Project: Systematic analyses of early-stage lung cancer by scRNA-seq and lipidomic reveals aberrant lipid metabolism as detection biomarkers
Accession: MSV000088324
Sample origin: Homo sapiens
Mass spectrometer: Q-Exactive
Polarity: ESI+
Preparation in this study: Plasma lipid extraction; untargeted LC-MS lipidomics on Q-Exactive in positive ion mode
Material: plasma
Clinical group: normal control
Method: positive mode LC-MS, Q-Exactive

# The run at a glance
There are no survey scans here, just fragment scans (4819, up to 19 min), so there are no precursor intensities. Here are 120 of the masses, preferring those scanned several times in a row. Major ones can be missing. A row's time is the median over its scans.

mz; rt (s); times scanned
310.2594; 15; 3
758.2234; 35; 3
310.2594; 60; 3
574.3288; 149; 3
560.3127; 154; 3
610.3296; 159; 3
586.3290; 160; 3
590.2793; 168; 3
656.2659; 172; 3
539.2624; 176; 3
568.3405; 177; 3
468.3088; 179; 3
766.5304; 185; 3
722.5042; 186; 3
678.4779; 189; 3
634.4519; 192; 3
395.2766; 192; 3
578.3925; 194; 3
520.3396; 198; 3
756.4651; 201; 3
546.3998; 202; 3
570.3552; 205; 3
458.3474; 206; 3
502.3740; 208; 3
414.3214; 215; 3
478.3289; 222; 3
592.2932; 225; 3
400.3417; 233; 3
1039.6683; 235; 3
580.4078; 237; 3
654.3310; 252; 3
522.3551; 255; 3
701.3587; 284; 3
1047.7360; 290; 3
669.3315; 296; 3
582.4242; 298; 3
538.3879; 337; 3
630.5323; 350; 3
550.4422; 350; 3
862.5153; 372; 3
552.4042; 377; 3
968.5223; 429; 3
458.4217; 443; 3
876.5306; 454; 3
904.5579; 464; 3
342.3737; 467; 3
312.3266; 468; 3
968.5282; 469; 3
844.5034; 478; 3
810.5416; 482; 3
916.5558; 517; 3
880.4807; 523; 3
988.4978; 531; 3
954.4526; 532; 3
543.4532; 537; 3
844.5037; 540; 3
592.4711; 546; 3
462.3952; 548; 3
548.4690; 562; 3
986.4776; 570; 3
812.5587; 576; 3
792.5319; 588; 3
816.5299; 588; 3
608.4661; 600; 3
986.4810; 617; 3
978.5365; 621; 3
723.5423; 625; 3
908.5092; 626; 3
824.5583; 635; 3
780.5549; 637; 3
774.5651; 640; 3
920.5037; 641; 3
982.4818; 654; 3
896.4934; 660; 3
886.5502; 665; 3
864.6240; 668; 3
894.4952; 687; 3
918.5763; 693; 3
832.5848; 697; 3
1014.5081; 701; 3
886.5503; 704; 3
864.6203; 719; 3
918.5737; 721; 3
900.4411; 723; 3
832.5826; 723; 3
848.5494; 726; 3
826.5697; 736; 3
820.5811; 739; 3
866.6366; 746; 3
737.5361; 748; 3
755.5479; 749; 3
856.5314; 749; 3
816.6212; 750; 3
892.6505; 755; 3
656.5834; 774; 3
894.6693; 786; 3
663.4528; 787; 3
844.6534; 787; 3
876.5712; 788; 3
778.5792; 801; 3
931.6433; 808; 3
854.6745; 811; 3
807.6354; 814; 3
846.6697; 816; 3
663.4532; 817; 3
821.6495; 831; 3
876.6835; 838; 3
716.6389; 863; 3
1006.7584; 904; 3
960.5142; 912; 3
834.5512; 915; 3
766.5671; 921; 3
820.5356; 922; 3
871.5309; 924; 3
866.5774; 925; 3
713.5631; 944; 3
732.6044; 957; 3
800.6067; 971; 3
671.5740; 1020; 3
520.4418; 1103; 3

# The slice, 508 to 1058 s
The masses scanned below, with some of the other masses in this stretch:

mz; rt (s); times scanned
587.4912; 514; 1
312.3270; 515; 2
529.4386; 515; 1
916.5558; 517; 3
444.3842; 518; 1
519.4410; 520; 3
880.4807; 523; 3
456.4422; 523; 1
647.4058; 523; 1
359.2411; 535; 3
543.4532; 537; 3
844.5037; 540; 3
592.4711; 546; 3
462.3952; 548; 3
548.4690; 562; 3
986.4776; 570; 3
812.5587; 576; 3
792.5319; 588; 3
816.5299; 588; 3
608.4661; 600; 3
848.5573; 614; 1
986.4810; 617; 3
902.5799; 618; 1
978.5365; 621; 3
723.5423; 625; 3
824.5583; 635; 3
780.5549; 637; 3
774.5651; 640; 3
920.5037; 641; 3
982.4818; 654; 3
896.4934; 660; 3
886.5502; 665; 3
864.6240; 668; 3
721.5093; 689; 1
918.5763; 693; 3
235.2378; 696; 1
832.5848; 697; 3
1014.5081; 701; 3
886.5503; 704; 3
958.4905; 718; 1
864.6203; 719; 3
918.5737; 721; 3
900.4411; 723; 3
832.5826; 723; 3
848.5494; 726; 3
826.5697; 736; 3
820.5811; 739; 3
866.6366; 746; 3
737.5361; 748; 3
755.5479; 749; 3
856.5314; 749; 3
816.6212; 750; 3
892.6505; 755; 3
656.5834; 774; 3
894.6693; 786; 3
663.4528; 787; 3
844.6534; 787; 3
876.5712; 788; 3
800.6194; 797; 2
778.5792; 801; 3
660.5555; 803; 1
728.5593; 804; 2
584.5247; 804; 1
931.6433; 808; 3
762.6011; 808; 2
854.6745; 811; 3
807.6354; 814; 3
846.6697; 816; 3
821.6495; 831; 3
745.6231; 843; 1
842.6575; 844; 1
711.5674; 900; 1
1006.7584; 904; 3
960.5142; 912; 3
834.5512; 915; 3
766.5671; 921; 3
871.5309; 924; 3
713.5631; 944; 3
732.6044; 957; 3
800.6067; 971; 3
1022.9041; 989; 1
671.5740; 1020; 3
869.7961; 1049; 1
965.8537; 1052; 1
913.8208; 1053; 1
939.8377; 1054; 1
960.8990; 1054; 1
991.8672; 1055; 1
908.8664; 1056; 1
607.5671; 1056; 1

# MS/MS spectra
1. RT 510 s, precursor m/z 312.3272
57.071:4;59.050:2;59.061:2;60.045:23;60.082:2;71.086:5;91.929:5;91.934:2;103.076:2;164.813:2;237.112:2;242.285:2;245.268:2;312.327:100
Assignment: C20H42NO+; most likely C20H41NO as [M+H]+. No structure assigned. Estimated probability 0.87.
Ranked candidates for C20H41NO [M+H]+: 0.30 N-octadecylacetamide, CCCCCCCCCCCCCCCCCCNC(C)=O; 0.70 not listed
Fragment ions: 312.327 precursor; 242.285 C16H36N+ loss of C4H6O; 71.086 C5H11+; 60.082 C3H10N+; 60.045 C2H6NO+; 59.050 C3H7O+; 57.071 C4H9+

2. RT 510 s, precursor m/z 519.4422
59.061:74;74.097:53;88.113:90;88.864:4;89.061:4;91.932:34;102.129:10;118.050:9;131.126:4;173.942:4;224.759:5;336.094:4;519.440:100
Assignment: Tentative composition C31H60NaO4+. Another ion of the same compound would help confirm this. Some main peaks are unassigned, so the spectrum may be mixed.

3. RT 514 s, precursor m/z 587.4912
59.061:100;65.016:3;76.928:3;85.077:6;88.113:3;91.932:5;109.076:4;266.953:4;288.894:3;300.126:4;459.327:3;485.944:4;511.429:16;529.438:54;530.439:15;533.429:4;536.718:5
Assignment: Low-mass fragments fit 85.077 C4H9N2+, 59.061 C2H7N2+.

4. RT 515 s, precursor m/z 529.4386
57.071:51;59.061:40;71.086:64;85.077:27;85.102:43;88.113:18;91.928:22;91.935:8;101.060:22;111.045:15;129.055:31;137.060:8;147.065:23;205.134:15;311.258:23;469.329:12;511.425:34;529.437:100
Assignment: Candidate ion formulas, none certain: C33H57N2O3+ 0.57. Top candidate: [M+H]+ of C33H56N2O3. Under C33H57N2O3+: assigned ions: 511.425 C33H55N2O2+, 311.258 C19H35O3+, 205.134 C12H17N2O+, 137.060 C8H9O2+, 129.055 C6H9O3+, 111.045 C6H7O2+, 101.060 C5H9O2+, 88.113 C5H14N+, 85.102 C6H13+, 85.077 C4H9N2+, 71.086 C5H11+, 59.061 C2H7N2+, 57.071 C4H9+.

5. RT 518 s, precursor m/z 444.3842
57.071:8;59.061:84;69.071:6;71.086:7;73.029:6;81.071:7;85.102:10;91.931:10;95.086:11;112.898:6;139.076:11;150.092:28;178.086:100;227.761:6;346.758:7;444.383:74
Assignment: Low-mass fragments fit 95.086 C7H11+, 85.102 C6H13+, 81.071 C6H9+, 73.029 C3H5O2+, 71.086 C5H11+, 69.071 C5H9+, 59.061 C2H7N2+, 57.071 C4H9+.

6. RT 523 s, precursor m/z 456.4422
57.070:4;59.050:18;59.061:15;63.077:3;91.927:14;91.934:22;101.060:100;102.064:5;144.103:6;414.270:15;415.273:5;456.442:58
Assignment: Candidate ion formulas, none certain: C28H58NO3+ 0.25. Low-mass fragments fit 59.061 C2H7N2+, 59.050 C3H7O+.

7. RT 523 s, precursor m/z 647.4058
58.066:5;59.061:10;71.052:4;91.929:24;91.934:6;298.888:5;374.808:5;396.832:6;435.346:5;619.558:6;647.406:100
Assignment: Low-mass fragments fit 59.061 C2H7N2+, 58.066 C3H8N+.

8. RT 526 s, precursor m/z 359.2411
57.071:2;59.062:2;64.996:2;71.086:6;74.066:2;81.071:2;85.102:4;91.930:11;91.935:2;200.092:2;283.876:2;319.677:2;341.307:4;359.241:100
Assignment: Ion formula C17H36NaO6+; adduct and structure open. Another ion of the same compound would help confirm this.

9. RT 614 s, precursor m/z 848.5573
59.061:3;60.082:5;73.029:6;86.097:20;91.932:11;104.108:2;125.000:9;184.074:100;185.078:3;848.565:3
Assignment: [M+K]+ of PC 38:4, C46H84NO8P. Another ion of the same compound would help confirm this. Estimated probability 0.91.
Fragment ions: 848.565 precursor; 86.097 C5H12N+; 73.029 C3H5O2+; 60.082 C3H10N+

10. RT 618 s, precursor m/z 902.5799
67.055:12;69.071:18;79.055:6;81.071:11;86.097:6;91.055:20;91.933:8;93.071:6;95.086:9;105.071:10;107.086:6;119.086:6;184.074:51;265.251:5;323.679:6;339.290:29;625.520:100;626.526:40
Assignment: Ion formula C47H85NO13P+; adduct and structure open. Estimated probability 0.96.
Fragment ions: 339.290 C21H39O3+; 119.086 C9H11+; 107.086 C8H11+; 105.071 C8H9+; 95.086 C7H11+; 93.071 C7H9+; 91.055 C7H7+; 81.071 C6H9+; 79.055 C6H7+; 69.071 C5H9+; 67.055 C5H7+

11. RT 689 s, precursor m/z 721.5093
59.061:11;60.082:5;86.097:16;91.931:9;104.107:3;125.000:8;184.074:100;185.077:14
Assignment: Low-mass fragments fit 86.097 C5H12N+, 59.061 C2H7N2+.

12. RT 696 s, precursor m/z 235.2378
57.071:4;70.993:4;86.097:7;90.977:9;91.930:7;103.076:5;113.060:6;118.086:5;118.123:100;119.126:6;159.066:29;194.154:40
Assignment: The ion at 118.123 would be the monomer if this is a proton-bound dimer. Low-mass fragments fit 118.123 C6H16NO+.

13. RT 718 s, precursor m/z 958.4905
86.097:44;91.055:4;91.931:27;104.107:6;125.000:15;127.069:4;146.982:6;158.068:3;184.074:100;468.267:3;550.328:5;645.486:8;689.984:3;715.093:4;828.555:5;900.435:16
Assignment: Low-mass fragments fit 104.107 C5H14NO+, 86.097 C5H12N+.

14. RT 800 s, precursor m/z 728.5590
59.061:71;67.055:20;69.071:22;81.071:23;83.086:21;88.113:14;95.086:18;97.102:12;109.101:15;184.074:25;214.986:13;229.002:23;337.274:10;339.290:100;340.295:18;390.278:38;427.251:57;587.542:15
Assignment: Ion formula C41H79NO7P+; adduct and structure open. Estimated probability 1.00. Likely class: Glycerophospholipids.
Fragment ions: 587.542 C39H71O3+; 339.290 C21H39O3+; 337.274 C21H37O3+; 109.101 C8H13+; 97.102 C7H13+; 95.086 C7H11+; 88.113 C5H14N+; 83.086 C6H11+; 81.071 C6H9+; 69.071 C5H9+; 67.055 C5H7+

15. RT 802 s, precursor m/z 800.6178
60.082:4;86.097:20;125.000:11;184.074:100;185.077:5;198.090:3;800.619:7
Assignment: Ion formula C45H87NO8P+; adduct and structure open. Estimated probability 1.00. Likely class: Glycerophospholipids.
Fragment ions: 800.619 precursor; 125.000 C2H6O4P+; 86.097 C5H12N+

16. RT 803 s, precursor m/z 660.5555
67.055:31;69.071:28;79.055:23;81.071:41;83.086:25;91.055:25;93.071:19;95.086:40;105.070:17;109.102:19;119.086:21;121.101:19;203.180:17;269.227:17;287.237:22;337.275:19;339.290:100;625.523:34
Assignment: [M+NH4]+ of DG 18:1_20:4, C41H70O5 (rule-based lipid annotation). Chain lengths come from the fragments; sn-positions and double-bond positions are open.
Fragment ions: 625.523 C41H69O4+ loss of H2O + NH3; 339.290 C21H39O3+; 337.275 C21H37O3+; 287.237 C20H31O+; 269.227 C20H29+; 203.180 C15H23+; 121.101 C9H13+; 119.086 C9H11+; 109.102 C8H13+; 105.070 C8H9+; 95.086 C7H11+; 93.071 C7H9+; 91.055 C7H7+; 83.086 C6H11+; 81.071 C6H9+; 79.055 C6H7+; 69.071 C5H9+; 67.055 C5H7+

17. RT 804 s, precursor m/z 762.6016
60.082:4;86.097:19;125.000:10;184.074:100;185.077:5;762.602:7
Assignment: Level 3: PC 34:0 | C42H84NO8P | [M+H]+.
Fragment ions: 762.602 precursor; 125.000 C2H6O4P+; 86.097 C5H12N+; 60.082 C3H10N+

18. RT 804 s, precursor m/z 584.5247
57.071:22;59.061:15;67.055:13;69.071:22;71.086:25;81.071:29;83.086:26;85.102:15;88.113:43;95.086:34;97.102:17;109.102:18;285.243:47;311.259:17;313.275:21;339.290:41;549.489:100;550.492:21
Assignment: Ion formula C35H70NO5+; adduct and structure open. Estimated probability 1.00.
Fragment ions: 549.489 C35H65O4+ loss of H2O + NH3; 339.290 C21H39O3+; 313.275 C19H37O3+; 311.259 C19H35O3+; 285.243 C17H33O3+; 109.102 C8H13+; 97.102 C7H13+; 95.086 C7H11+; 85.102 C6H13+; 83.086 C6H11+; 81.071 C6H9+; 71.086 C5H11+; 69.071 C5H9+; 67.055 C5H7+; 57.071 C4H9+

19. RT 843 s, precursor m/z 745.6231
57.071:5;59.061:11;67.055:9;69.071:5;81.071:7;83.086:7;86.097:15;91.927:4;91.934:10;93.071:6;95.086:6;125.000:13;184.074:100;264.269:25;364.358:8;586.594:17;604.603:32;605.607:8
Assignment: Ion formula C42H86N2O6P+; adduct and structure open. Estimated probability 0.98.
Fragment ions: 604.603 C40H78NO2+; 586.594 C40H76NO+; 364.358 C24H46NO+; 264.269 C18H34N+; 95.086 C7H11+; 93.071 C7H9+; 86.097 C5H12N+; 83.086 C6H11+; 81.071 C6H9+; 69.071 C5H9+; 67.055 C5H7+; 59.061 C2H7N2+; 57.071 C4H9+

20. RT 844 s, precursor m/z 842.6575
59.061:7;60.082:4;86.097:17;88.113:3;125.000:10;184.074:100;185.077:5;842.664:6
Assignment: C48H93NO8P+; most likely C48H92NO8P as [M+H]+. No structure assigned. Estimated probability 0.98.
Fragment ions: 842.664 precursor; 125.000 C2H6O4P+; 86.097 C5H12N+

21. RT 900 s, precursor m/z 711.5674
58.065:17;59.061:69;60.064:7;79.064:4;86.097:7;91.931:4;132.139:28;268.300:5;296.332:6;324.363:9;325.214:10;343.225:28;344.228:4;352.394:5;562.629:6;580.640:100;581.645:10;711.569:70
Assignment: Tentative composition C47H76NaO3+. This scan alone may not settle the call. Some main peaks are unassigned, so the spectrum may be mixed.

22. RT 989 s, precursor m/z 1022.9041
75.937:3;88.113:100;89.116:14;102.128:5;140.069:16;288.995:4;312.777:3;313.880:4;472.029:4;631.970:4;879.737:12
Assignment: Low-mass fragments fit 102.128 C6H16N+, 88.113 C5H14N+.

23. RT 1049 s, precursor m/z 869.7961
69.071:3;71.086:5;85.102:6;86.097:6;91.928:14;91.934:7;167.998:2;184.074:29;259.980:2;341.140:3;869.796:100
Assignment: Low-mass fragments fit 86.097 C5H12N+, 85.102 C6H13+, 71.086 C5H11+, 69.071 C5H9+.

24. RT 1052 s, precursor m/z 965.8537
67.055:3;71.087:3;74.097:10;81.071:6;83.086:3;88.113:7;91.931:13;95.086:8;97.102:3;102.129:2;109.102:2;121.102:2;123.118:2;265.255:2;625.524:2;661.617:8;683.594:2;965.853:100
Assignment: Ion formula C61H114NaO6+; adduct and structure open. Another ion of the same compound would help confirm this. Estimated probability 0.96.
Fragment ions: 965.853 precursor; 683.594 C43H80NaO4+; 625.524 C39H70NaO4+; 265.255 C18H33O+; 123.118 C9H15+; 121.102 C9H13+; 109.102 C8H13+; 97.102 C7H13+; 95.086 C7H11+; 83.086 C6H11+; 81.071 C6H9+; 71.087 C5H11+; 67.055 C5H7+

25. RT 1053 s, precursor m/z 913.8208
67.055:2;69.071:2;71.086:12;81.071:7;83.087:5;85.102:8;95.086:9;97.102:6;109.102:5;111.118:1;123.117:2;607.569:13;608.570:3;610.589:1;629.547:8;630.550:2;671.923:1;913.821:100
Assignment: Tentative composition C57H110NaO6+.
Fragment ions: 913.821 precursor; 629.547 C39H74NaO4+; 123.117 C9H15+; 111.118 C8H15+; 109.102 C8H13+; 97.102 C7H13+; 95.086 C7H11+; 85.102 C6H13+; 83.087 C6H11+; 81.071 C6H9+; 71.086 C5H11+; 69.071 C5H9+; 67.055 C5H7+

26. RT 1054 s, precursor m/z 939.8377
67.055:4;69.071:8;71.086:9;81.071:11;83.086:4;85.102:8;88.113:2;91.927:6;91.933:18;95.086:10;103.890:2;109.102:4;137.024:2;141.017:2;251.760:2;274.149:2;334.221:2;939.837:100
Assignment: Ion formula C59H112NaO6+; adduct and structure open. Another ion of the same compound would help confirm this. Estimated probability 0.97.
Fragment ions: 939.837 precursor; 141.017 C4H6NaO4+; 137.024 C7H5O3+; 109.102 C8H13+; 95.086 C7H11+; 85.102 C6H13+; 83.086 C6H11+; 81.071 C6H9+; 71.086 C5H11+; 69.071 C5H9+; 67.055 C5H7+

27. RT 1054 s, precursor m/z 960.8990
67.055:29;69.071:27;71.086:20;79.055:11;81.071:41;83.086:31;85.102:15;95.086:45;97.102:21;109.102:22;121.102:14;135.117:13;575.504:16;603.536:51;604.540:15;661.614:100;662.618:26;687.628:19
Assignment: Level 3: TG 58:2 | C61H114O6 | [M+NH4]+. Sum composition; the individual chains are not resolved.
Fragment ions: 687.628 C45H83O4+; 661.614 C43H81O4+; 603.536 C39H71O4+; 575.504 C37H67O4+; 135.117 C10H15+; 121.102 C9H13+; 109.102 C8H13+; 97.102 C7H13+; 95.086 C7H11+; 85.102 C6H13+; 83.086 C6H11+; 81.071 C6H9+; 79.055 C6H7+; 71.086 C5H11+; 69.071 C5H9+; 67.055 C5H7+

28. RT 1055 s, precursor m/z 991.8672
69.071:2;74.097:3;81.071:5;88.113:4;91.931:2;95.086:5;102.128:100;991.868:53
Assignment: Ion formula C63H116NaO6+; adduct and structure open. Another ion of the same compound would help confirm this. Some main peaks are unassigned, so the spectrum may be mixed.

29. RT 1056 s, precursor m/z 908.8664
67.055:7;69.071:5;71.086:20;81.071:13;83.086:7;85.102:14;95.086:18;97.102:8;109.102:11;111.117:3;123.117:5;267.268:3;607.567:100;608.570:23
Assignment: Level 3: TG 54:0 | C57H110O6 | [M+NH4]+. Sum composition; the individual chains are not resolved.
Fragment ions: 607.567 C39H75O4+; 123.117 C9H15+; 109.102 C8H13+; 97.102 C7H13+; 95.086 C7H11+; 85.102 C6H13+; 83.086 C6H11+; 81.071 C6H9+; 71.086 C5H11+; 69.071 C5H9+; 67.055 C5H7+

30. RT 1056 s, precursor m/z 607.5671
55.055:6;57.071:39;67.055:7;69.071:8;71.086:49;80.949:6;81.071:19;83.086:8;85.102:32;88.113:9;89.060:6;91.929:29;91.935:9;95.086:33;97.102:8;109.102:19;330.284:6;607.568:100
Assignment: C39H75O4+; most likely C39H76O5 as [M+H-H2O]+. No structure assigned. Estimated probability 0.85. Likely class: Glycerolipids.
Fragment ions: 607.568 precursor; 109.102 C8H13+; 97.102 C7H13+; 95.086 C7H11+; 85.102 C6H13+; 83.086 C6H11+; 81.071 C6H9+; 71.086 C5H11+; 69.071 C5H9+; 67.055 C5H7+; 57.071 C4H9+; 55.055 C4H7+

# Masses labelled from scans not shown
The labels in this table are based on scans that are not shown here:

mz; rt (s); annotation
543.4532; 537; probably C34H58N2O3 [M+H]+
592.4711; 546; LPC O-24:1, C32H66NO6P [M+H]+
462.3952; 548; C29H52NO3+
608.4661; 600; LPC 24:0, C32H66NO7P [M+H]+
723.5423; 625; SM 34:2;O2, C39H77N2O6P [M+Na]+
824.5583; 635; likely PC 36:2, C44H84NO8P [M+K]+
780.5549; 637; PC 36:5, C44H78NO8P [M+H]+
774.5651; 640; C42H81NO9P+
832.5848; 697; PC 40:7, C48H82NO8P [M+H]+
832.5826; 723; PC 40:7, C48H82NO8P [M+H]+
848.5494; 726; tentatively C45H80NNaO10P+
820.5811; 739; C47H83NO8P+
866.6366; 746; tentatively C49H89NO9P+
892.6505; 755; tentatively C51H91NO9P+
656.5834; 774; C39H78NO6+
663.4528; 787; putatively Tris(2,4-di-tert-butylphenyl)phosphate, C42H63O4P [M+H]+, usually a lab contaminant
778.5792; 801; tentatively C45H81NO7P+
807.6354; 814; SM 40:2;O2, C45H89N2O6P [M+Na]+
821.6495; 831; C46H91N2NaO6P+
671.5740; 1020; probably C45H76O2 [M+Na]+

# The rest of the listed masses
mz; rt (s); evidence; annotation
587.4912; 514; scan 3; unknown
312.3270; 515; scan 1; probably C20H41NO [M+H]+
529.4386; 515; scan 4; unknown
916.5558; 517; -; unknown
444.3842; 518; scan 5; unknown
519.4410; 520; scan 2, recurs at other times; tentatively C31H60NaO4+ (the spectrum may be mixed) (perhaps background, or a peak's tail)
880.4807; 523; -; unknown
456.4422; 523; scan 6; unknown
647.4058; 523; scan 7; unknown
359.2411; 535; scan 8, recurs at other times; probably C17H36NaO6+ (perhaps background, or a peak's tail)
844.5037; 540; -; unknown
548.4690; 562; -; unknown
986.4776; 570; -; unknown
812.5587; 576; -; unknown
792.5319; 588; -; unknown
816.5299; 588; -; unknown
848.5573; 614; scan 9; likely PC 38:4, C46H84NO8P [M+K]+
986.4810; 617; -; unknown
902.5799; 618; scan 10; C47H85NO13P+
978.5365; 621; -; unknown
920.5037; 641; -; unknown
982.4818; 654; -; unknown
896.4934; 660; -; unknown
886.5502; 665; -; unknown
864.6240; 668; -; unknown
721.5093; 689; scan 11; unknown
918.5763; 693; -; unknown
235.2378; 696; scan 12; unknown
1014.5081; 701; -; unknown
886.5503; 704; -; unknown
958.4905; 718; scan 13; unknown
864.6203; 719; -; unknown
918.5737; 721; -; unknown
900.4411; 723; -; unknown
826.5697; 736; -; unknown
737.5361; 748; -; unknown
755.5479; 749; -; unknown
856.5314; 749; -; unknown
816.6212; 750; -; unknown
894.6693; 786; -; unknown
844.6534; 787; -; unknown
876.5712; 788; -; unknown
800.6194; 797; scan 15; C45H87NO8P+
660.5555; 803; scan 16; DG 18:1_20:4, C41H70O5 [M+NH4]+
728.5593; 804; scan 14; C41H79NO7P+
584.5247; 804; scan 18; C35H70NO5+
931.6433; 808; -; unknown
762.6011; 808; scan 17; PC 34:0, C42H84NO8P [M+H]+
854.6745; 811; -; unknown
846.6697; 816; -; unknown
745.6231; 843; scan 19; C42H86N2O6P+
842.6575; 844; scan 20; probably C48H92NO8P [M+H]+
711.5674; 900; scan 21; tentatively C47H76NaO3+ (the spectrum may be mixed)
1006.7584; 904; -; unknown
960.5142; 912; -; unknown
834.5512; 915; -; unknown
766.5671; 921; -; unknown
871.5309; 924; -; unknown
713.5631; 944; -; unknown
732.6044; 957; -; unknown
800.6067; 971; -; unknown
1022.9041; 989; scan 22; unknown
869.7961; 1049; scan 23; unknown
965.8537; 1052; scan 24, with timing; probably [M+Na]+ of the molecule that gives 960.8990 (TG 58:2)
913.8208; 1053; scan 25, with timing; probably [M+Na]+ of the molecule that gives 908.8664 (TG 54:0)
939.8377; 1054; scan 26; probably C59H112NaO6+
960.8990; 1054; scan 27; TG 58:2, C61H114O6 [M+NH4]+
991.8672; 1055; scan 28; probably C63H116NaO6+ (the spectrum may be mixed)
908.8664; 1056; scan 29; TG 54:0, C57H110O6 [M+NH4]+
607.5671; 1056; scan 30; probably C39H76O5 [M+H-H2O]+

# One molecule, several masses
- At 1054 s, 2 masses probably come from one molecule, TG 58:2 (C61H114O6): 960.8990 [M+NH4]+ and 965.8537 [M+Na]+.
- At 1056 s, 2 masses probably come from one molecule, TG 54:0 (C57H110O6): 908.8664 [M+NH4]+ and 913.8208 [M+Na]+.